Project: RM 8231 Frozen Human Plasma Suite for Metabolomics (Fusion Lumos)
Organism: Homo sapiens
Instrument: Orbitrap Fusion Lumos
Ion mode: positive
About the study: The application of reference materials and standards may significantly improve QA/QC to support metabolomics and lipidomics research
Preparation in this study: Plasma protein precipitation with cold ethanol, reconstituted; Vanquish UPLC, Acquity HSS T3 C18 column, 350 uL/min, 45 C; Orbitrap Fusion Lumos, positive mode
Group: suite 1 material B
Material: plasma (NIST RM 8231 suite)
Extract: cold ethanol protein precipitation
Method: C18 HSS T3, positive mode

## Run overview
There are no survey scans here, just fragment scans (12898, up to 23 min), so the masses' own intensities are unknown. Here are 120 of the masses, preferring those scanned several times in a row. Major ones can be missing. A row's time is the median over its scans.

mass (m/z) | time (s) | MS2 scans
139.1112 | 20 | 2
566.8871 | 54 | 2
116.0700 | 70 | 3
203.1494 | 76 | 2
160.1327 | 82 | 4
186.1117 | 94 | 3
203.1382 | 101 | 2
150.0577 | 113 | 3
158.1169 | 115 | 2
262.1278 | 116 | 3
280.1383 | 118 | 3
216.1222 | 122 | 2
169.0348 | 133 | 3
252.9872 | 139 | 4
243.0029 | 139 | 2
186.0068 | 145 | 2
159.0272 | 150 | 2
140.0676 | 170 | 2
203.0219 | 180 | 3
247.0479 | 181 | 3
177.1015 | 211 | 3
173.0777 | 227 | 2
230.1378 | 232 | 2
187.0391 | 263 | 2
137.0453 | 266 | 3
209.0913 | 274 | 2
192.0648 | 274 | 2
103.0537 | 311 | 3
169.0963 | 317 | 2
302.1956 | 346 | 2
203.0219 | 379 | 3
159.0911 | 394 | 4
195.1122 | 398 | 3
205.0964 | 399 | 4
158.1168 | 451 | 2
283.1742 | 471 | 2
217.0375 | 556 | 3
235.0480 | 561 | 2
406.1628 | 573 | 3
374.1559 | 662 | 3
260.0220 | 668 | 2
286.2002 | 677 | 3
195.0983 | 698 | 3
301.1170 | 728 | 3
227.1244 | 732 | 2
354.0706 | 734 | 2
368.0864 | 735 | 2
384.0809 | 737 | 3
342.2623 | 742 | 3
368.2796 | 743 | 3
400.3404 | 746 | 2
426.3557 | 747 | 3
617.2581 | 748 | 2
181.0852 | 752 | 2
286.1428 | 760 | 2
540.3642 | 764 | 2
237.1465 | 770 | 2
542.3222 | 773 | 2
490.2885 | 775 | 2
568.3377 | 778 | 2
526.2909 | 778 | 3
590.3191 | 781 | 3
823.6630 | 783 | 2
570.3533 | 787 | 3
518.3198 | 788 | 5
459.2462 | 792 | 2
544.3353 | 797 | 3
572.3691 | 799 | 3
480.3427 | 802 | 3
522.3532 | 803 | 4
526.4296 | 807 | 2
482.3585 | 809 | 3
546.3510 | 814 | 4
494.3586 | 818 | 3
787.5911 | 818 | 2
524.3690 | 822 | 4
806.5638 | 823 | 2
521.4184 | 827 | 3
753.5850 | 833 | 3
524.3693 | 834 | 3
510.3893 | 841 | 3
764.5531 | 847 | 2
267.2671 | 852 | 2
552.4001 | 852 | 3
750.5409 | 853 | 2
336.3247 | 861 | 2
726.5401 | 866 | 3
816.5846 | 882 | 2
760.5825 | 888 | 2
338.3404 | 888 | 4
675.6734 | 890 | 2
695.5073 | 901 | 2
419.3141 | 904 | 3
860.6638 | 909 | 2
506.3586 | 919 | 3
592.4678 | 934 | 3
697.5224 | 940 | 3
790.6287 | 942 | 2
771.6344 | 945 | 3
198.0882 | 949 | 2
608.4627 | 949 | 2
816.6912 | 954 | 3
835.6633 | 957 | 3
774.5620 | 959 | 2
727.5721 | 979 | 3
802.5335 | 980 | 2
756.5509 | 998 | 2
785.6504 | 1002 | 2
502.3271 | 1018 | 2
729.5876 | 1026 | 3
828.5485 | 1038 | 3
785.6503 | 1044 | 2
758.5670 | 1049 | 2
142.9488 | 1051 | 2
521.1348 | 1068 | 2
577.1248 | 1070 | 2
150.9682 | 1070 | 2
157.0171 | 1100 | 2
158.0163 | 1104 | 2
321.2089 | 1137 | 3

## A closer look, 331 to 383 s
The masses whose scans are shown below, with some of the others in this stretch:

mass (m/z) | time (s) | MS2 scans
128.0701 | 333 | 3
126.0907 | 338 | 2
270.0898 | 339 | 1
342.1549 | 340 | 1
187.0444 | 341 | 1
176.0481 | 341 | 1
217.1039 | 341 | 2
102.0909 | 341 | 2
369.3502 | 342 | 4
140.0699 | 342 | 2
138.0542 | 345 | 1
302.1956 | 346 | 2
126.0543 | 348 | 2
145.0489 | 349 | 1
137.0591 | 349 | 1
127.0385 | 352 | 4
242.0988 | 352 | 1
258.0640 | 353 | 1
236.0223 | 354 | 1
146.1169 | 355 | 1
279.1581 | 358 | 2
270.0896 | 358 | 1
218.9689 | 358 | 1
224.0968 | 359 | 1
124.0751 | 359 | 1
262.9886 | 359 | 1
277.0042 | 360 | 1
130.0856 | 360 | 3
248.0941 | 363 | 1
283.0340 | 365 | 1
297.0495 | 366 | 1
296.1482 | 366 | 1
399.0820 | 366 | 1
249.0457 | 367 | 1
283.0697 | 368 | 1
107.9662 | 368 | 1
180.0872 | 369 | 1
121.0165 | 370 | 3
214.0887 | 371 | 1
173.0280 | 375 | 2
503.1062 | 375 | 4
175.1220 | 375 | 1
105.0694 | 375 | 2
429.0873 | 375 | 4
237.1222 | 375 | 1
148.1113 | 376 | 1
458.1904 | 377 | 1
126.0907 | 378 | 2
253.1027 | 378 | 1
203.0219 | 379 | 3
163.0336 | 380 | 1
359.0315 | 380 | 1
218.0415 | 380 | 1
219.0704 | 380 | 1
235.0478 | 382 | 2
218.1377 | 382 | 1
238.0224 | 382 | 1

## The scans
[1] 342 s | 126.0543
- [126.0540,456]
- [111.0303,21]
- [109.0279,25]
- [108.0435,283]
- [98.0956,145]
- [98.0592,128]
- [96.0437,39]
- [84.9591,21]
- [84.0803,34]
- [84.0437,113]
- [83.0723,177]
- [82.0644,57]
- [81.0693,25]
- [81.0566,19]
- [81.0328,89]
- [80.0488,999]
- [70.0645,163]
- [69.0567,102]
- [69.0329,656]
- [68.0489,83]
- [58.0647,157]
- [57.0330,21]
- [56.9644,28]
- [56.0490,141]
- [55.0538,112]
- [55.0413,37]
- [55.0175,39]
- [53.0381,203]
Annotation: Likely formula C6H7NO2 ([M+H]+, ion C6H8NO2+).
Peak formulas, by exact mass: 126.0540 = C6H8NO2+ (precursor); 108.0435 = C6H6NO+ (H2O lost); 98.0592 = C5H8NO+ (CO lost); 84.0437 = C4H6NO+ (C2H2O lost); 82.0644 = C5H8N+ (CO2 lost); 81.0328 = C5H5O+ (CH3NO lost); 80.0488 = C5H6N+ (CH2O2 lost); 70.0645 = C4H8N+ (C2O2 lost); 69.0329 = C4H5O+ (C2H3NO lost); 68.0489 = C4H6N+ (C2H2O2 lost); 56.0490 = C3H6N+ (C3H2O2 lost); 55.0538 = C4H7+ (C2HNO2 lost); 53.0381 = C4H5+ (C2H3NO2 lost)

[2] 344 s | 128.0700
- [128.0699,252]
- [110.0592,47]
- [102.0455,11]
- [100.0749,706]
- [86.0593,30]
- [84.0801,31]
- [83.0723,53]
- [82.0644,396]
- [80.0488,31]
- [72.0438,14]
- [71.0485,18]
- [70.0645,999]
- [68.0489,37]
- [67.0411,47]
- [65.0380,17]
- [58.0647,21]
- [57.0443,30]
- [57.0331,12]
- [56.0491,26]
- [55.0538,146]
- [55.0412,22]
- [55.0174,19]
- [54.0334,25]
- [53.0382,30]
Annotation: Ion formula C6H10NO2+; adduct and structure open.
Peak formulas, by exact mass: 128.0699 = C6H10NO2+ (precursor); 110.0592 = C6H8NO+ (H2O lost); 100.0749 = C5H10NO+ (CO lost); 82.0644 = C5H8N+ (CH2O2 lost); 70.0645 = C4H8N+ (C2H2O2 lost); 55.0538 = C4H7+ (C2H3NO2 lost)

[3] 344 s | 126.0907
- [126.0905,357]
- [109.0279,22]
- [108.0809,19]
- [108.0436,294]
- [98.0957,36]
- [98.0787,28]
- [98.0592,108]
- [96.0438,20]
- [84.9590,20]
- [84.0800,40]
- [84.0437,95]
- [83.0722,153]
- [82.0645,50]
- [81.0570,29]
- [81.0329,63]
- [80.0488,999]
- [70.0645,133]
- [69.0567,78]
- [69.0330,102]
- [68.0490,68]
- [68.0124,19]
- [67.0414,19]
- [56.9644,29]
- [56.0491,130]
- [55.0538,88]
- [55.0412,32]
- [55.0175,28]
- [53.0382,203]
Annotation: Ion formula C7H12NO+; adduct and structure open.
Peak formulas, by exact mass: 126.0905 = C7H12NO+ (precursor); 98.0592 = C5H8NO+ (C2H4 lost); 84.0437 = C4H6NO+ (C3H6 lost); 82.0645 = C5H8N+ (C2H4O lost); 81.0329 = C5H5O+ (C2H7N lost); 80.0488 = C5H6N+ (C2H6O lost); 70.0645 = C4H8N+ (C3H4O lost); 69.0330 = C4H5O+ (C3H7N lost); 68.0490 = C4H6N+ (C3H6O lost); 56.0491 = C3H6N+ (C4H6O lost); 55.0538 = C4H7+ (C3H5NO lost); 53.0382 = C4H5+ (C3H7NO lost)

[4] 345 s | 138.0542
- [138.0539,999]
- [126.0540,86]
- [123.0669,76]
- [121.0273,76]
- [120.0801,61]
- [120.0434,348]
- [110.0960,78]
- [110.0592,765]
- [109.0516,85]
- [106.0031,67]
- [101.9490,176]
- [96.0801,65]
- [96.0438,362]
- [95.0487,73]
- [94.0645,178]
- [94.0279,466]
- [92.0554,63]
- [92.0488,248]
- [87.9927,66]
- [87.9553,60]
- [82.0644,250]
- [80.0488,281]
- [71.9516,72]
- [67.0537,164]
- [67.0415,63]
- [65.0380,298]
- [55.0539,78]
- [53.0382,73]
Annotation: Ion formula C7H8NO2+; adduct and structure open.
Peak formulas, by exact mass: 138.0539 = C7H8NO2+ (precursor); 121.0273 = C7H5O2+ (NH3 lost); 120.0434 = C7H6NO+ (H2O lost); 110.0592 = C6H8NO+ (CO lost); 109.0516 = C6H7NO+•; 96.0438 = C5H6NO+ (C2H2O lost); 95.0487 = C6H7O+ (HNCO lost); 94.0645 = C6H8N+ (CO2 lost); 94.0279 = C5H4NO+ (C2H4O lost); 92.0488 = C6H6N+ (CH2O2 lost); 82.0644 = C5H8N+ (C2O2 lost); 80.0488 = C5H6N+ (C2H2O2 lost); 67.0537 = C5H7+ (C2HNO2 lost); 65.0380 = C5H5+ (C2H3NO2 lost); 55.0539 = C4H7+ (C3HNO2 lost); 53.0382 = C4H5+ (C3H3NO2 lost)

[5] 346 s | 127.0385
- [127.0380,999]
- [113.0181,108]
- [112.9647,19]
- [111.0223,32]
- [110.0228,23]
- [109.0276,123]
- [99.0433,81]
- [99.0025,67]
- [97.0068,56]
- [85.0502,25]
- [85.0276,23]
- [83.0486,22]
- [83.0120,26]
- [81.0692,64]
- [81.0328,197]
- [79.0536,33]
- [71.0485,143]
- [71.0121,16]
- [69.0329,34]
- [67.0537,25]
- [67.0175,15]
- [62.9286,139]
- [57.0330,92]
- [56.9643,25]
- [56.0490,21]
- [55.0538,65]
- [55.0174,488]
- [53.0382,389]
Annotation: Ion formula C6H7O3+; adduct and structure open.
Peak formulas, by exact mass: 127.0380 = C6H7O3+ (precursor); 109.0276 = C6H5O2+ (H2O lost); 99.0433 = C5H7O2+ (CO lost); 85.0276 = C4H5O2+ (C2H2O lost); 83.0486 = C5H7O+ (CO2 lost); 83.0120 = C4H3O2+ (C2H4O lost); 81.0328 = C5H5O+ (CH2O2 lost); 71.0485 = C4H7O+ (C2O2 lost); 69.0329 = C4H5O+ (C2H2O2 lost); 57.0330 = C3H5O+ (C3H2O2 lost); 55.0538 = C4H7+ (C2O3 lost); 55.0174 = C3H3O+ (C3H4O2 lost); 53.0382 = C4H5+ (C2H2O3 lost)

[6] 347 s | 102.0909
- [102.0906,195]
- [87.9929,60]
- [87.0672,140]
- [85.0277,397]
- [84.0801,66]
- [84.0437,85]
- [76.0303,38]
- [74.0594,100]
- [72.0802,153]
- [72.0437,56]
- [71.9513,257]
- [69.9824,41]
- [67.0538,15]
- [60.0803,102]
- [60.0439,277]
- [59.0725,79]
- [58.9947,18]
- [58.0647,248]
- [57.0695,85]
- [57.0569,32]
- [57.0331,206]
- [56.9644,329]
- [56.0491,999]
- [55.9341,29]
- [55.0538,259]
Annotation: Ion formula C5H12NO+; adduct and structure open. May be an in-source fragment.
Peak formulas, by exact mass: 102.0906 = C5H12NO+ (precursor); 84.0801 = C5H10N+ (H2O lost); 74.0594 = C3H8NO+ (C2H4 lost); 72.0802 = C4H10N+ (CH2O lost); 72.0437 = C3H6NO+ (C2H6 lost); 60.0803 = C3H10N+ (C2H2O lost); 60.0439 = C2H6NO+ (C3H6 lost); 58.0647 = C3H8N+ (C2H4O lost); 57.0695 = C4H9+ (CH3NO lost); 57.0331 = C3H5O+ (C2H7N lost); 56.0491 = C3H6N+ (C2H6O lost); 55.0538 = C4H7+ (CH5NO lost)

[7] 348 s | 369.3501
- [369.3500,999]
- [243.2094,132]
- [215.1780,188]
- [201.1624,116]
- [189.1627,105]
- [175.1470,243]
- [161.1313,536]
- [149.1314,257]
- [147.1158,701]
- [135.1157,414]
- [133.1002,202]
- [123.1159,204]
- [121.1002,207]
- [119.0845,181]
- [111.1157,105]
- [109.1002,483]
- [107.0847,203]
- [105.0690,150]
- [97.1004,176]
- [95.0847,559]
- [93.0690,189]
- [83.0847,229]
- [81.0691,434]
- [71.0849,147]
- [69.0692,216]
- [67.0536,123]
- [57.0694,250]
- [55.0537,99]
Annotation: Ion formula C27H45+; adduct and structure open.
Peak formulas, by exact mass: 369.3500 = C27H45+ (precursor); 243.2094 = C18H27+; 215.1780 = C16H23+; 201.1624 = C15H21+; 189.1627 = C14H21+; 175.1470 = C13H19+; 161.1313 = C12H17+; 149.1314 = C11H17+; 147.1158 = C11H15+; 135.1157 = C10H15+; 133.1002 = C10H13+; 123.1159 = C9H15+; 121.1002 = C9H13+; 119.0845 = C9H11+; 111.1157 = C8H15+; 109.1002 = C8H13+; 107.0847 = C8H11+; 105.0690 = C8H9+; 97.1004 = C7H13+; 95.0847 = C7H11+; 93.0690 = C7H9+; 83.0847 = C6H11+; 81.0691 = C6H9+; 71.0849 = C5H11+; 69.0692 = C5H9+; 67.0536 = C5H7+; 57.0694 = C4H9+; 55.0537 = C4H7+

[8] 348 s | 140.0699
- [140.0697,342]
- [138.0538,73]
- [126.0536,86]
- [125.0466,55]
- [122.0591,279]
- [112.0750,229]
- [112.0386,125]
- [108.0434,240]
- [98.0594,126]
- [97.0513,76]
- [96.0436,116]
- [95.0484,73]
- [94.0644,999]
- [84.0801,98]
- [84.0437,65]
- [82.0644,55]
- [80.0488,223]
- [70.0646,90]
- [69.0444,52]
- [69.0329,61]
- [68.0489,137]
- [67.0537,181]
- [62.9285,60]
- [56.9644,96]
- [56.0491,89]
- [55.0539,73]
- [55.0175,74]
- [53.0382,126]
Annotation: Ion formula C7H10NO2+; adduct and structure open.
Peak formulas, by exact mass: 140.0697 = C7H10NO2+ (precursor); 126.0536 = C6H8NO2+ (CH2 lost); 122.0591 = C7H8NO+ (H2O lost); 112.0750 = C6H10NO+ (CO lost); 112.0386 = C5H6NO2+ (C2H4 lost); 108.0434 = C6H6NO+ (CH4O lost); 98.0594 = C5H8NO+ (C2H2O lost); 96.0436 = C5H6NO+ (C2H4O lost); 95.0484 = C6H7O+ (CH3NO lost); 94.0644 = C6H8N+ (CH2O2 lost); 84.0801 = C5H10N+ (C2O2 lost); 84.0437 = C4H6NO+ (C3H4O lost); 82.0644 = C5H8N+ (C2H2O2 lost); 80.0488 = C5H6N+ (C2H4O2 lost); 70.0646 = C4H8N+ (C3H2O2 lost); 69.0329 = C4H5O+ (C3H5NO lost); 68.0489 = C4H6N+ (C3H4O2 lost); 67.0537 = C5H7+ (C2H3NO2 lost); 56.0491 = C3H6N+ (C4H4O2 lost); 55.0539 = C4H7+ (C3H3NO2 lost); 55.0175 = C3H3O+ (C4H7NO lost); 53.0382 = C4H5+ (C3H5NO2 lost)
Structure candidates, most likely first: 0.07 deferiprone, Cc1c(O)c(=O)ccn1C as [M+H]+; 0.06 5-(hydroxymethyl)-1-methylpyrrole-2-carbaldehyde, Cn1c(C=O)ccc1CO as [M+H]+; 0.03 1,4-dimethylpyridin-1-ium-2,3-diol, Cc1cc[n+](C)c(O)c1O as [M+H]+; 0.84 not listed

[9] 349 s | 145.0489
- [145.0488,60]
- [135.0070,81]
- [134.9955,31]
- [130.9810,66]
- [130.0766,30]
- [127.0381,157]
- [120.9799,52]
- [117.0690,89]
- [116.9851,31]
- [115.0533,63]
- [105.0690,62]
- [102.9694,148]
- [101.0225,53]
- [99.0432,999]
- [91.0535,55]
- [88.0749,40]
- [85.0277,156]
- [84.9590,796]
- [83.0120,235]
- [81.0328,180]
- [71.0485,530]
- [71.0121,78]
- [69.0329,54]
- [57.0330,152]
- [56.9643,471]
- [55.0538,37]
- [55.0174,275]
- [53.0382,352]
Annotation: Ion formula C6H9O4+; adduct and structure open.
Peak formulas, by exact mass: 145.0488 = C6H9O4+ (precursor); 127.0381 = C6H7O3+ (H2O lost); 101.0225 = C4H5O3+ (C2H4O lost); 99.0432 = C5H7O2+ (CH2O2 lost); 85.0277 = C4H5O2+ (C2H4O2 lost); 83.0120 = C4H3O2+ (C2H6O2 lost); 81.0328 = C5H5O+ (CH2O2 + H2O lost); 71.0485 = C4H7O+ (C2H2O3 lost); 71.0121 = C3H3O2+ (C3H6O2 lost); 69.0329 = C4H5O+ (C2H4O3 lost); 57.0330 = C3H5O+ (C3H4O3 lost); 55.0174 = C3H3O+ (C3H6O3 lost); 53.0382 = C4H5+ (C2H4O4 lost)

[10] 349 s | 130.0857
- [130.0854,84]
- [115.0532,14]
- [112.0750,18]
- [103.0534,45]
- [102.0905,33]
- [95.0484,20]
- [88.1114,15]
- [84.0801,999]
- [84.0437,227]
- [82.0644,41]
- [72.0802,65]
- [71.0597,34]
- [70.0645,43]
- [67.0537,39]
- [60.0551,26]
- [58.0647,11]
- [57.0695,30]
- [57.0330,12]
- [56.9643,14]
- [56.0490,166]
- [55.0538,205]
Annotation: Ion formula C6H12NO2+; adduct and structure open.
Peak formulas, by exact mass: 130.0854 = C6H12NO2+ (precursor); 84.0801 = C5H10N+ (CH2O2 lost); 84.0437 = C4H6NO+ (C2H6O lost); 82.0644 = C5H8N+ (CH4O2 lost); 72.0802 = C4H10N+ (C2H2O2 lost); 70.0645 = C4H8N+ (C2H4O2 lost); 56.0490 = C3H6N+ (C3H6O2 lost); 55.0538 = C4H7+ (C2H5NO2 lost)

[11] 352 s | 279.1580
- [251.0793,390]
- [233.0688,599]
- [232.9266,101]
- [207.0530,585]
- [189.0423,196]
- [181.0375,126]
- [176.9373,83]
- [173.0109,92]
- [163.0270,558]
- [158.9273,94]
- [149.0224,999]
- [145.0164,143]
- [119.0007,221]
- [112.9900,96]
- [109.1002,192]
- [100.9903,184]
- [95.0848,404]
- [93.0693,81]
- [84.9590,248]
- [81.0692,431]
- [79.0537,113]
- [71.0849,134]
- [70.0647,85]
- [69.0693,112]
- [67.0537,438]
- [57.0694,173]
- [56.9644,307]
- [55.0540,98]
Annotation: Ion formula C16H23O4+; adduct and structure open. Some main peaks are unassigned, so the spectrum may be mixed.

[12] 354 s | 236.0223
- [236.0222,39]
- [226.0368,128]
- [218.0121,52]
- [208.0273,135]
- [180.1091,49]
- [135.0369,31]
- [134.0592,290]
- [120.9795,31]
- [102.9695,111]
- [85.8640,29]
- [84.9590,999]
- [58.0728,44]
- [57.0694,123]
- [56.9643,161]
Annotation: Neutral losses: CO to 208.0273. Small ions: 57.0694 C4H9+.

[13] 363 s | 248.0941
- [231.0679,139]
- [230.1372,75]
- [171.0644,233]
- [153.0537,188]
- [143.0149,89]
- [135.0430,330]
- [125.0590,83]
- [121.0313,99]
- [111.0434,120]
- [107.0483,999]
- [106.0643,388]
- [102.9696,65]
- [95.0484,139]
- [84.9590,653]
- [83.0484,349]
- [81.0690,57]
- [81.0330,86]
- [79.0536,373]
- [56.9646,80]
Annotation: Ion formula C10H18NO4S+; adduct and structure open.
Peak formulas, by exact mass: 231.0679 = C10H15O4S+ (NH3 lost); 171.0644 = C8H11O4+ (C2H7NS lost); 153.0537 = C8H9O3+; 143.0149 = C6H7O2S+; 135.0430 = C8H7O2+; 125.0590 = C7H9O2+; 121.0313 = C4H9O2S+; 111.0434 = C6H7O2+; 107.0483 = C7H7O+; 95.0484 = C6H7O+; 83.0484 = C5H7O+; 81.0690 = C6H9+; 81.0330 = C5H5O+; 79.0536 = C6H7+

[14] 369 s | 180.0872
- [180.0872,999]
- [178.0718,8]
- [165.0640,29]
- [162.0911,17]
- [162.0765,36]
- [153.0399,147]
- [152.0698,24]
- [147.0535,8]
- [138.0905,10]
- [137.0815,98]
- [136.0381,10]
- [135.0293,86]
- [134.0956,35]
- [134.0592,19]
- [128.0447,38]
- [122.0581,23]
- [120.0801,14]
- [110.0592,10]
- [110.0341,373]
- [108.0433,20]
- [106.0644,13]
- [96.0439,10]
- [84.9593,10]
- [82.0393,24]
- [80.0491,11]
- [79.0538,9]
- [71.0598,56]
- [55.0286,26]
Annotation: Likely formula C7H9N5O ([M+H]+, ion C7H10N5O+).
Peak formulas, by exact mass: 180.0872 = C7H10N5O+ (precursor); 162.0765 = C7H8N5+ (H2O lost); 137.0815 = C6H9N4+ (HNCO lost); 135.0293 = C5H3N4O+ (C2H7N lost); 110.0341 = C4H4N3O+ (C3H6N2 lost); 82.0393 = C3H4N3+ (C4H6N2O lost); 71.0598 = C3H7N2+; 55.0286 = C2H3N2+
Structure candidates for C7H9N5O [M+H]+, most likely first: 0.50 CN(C)c1nc2nc[nH]c2c(=O)[nH]1; 0.50 not listed

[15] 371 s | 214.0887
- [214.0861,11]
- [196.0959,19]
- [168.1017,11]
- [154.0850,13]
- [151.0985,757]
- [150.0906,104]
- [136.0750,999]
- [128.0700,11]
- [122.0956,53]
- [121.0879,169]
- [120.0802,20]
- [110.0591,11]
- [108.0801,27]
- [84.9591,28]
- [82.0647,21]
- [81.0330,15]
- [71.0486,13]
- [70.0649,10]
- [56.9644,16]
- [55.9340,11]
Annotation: Likely formula C10H15NO2S ([M+H]+, ion C10H16NO2S+).
Peak formulas, by exact mass: 214.0861 = C10H16NO2S+ (precursor); 151.0985 = C9H13NO+•; 150.0906 = C9H12NO+ (CH4OS lost); 136.0750 = C8H10NO+ (C2H6OS lost); 122.0956 = C8H12N+ (C2H4O2S lost); 121.0879 = C8H11N+•
Structure candidates for C10H15NO2S [M+H]+, most likely first: 0.45 4-methoxy-3,5-dimethyl-2-(methylsulfinylmethyl)pyridine, COc1c(C)cnc(CS(C)=O)c1C; 0.55 not listed

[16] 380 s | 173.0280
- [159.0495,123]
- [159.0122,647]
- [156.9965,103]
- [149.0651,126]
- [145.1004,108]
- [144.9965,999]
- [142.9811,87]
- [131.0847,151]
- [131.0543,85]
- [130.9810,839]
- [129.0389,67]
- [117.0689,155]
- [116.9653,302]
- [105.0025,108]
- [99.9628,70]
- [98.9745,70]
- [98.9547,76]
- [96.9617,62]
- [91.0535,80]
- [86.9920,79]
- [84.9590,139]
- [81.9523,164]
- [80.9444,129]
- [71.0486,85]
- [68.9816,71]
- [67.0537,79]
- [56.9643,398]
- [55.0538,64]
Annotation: Likely inorganic or metal-containing ion. This scan alone may not settle the call.

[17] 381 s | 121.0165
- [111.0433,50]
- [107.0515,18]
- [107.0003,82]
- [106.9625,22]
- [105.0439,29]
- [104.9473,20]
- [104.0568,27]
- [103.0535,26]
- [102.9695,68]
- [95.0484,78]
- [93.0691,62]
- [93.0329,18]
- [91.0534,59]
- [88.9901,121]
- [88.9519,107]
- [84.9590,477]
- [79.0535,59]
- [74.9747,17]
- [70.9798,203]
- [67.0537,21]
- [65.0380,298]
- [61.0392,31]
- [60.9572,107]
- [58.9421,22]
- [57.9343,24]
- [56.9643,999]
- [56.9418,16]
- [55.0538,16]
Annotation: Reads as calcium adduct ion (CaC2H9O3+).

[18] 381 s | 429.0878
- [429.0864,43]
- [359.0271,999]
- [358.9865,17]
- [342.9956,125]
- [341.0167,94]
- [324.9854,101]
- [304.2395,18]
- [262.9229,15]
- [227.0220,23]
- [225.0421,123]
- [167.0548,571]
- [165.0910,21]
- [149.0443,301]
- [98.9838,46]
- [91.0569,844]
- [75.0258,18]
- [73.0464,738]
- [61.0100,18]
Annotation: Likely siloxane background ion.

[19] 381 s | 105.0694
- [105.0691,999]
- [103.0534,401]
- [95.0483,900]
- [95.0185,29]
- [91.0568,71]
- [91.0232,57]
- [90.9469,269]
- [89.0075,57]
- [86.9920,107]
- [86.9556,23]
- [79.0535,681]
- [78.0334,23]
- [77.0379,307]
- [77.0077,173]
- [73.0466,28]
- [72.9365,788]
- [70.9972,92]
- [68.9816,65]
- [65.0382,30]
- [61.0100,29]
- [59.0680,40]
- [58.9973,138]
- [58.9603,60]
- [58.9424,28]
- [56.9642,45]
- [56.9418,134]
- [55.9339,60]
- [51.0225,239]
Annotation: Ion formula probably C8H9+.

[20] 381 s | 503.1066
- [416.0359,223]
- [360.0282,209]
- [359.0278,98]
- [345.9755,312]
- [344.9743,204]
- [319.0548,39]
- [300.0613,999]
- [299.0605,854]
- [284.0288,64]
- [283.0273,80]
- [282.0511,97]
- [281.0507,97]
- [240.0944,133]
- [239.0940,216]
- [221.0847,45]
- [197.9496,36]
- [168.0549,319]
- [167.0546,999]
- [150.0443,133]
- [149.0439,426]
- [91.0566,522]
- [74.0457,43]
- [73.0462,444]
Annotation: Likely siloxane background ion.

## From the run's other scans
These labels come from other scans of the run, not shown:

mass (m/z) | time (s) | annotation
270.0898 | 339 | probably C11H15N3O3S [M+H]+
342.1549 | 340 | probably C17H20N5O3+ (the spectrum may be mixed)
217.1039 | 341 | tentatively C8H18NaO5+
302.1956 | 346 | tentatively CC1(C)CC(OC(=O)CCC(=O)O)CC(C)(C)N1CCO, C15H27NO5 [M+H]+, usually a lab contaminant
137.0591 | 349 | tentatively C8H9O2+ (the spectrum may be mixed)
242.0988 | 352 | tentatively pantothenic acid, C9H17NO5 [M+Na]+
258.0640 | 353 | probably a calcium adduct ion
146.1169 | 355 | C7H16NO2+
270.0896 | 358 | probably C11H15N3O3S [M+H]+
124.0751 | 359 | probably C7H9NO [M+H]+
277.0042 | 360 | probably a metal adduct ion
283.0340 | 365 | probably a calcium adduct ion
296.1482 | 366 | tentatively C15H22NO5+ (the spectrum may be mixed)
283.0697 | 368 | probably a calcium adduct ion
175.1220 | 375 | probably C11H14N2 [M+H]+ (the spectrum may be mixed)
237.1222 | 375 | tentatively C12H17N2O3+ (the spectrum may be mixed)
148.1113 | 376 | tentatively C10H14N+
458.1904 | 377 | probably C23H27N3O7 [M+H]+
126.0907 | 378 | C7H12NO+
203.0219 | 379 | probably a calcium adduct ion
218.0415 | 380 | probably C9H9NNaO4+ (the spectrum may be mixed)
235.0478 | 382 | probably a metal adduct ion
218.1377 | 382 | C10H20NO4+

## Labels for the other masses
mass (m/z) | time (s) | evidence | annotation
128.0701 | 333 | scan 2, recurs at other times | C6H10NO2+ (perhaps background, or a peak's tail)
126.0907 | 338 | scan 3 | C7H12NO+
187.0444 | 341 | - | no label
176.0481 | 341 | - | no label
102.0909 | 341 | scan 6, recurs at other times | C5H12NO+ (perhaps background, or a peak's tail)
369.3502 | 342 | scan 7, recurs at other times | C27H45+ (perhaps background, or a peak's tail)
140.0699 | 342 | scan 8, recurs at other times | C7H10NO2+ (perhaps background, or a peak's tail)
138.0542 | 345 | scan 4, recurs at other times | C7H8NO2+ (perhaps background, or a peak's tail)
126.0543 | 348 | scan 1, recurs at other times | probably C6H7NO2 [M+H]+ (perhaps background, or a peak's tail)
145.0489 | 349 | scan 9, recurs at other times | C6H9O4+ (perhaps background, or a peak's tail)
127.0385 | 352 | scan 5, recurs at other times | C6H7O3+ (perhaps background, or a peak's tail)
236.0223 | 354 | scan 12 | no label
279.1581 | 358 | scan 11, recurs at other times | probably C16H23O4+ (the spectrum may be mixed) (perhaps background, or a peak's tail)
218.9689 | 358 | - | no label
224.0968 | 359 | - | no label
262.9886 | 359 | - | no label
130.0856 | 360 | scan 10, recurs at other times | C6H12NO2+ (perhaps background, or a peak's tail)
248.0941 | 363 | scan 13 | C10H18NO4S+
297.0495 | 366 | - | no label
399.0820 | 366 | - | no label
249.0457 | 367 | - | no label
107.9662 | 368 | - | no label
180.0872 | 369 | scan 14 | probably C7H9N5O [M+H]+
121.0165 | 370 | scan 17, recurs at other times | probably a calcium adduct ion (perhaps background, or a peak's tail)
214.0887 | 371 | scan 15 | probably C10H15NO2S [M+H]+
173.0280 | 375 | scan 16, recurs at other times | probably an inorganic or metal-containing ion (perhaps background, or a peak's tail)
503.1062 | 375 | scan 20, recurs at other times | probably a siloxane background ion (perhaps background, or a peak's tail)
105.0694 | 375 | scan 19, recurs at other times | tentatively C8H9+ (perhaps background, or a peak's tail)
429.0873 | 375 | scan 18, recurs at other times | probably a siloxane background ion (perhaps background, or a peak's tail)
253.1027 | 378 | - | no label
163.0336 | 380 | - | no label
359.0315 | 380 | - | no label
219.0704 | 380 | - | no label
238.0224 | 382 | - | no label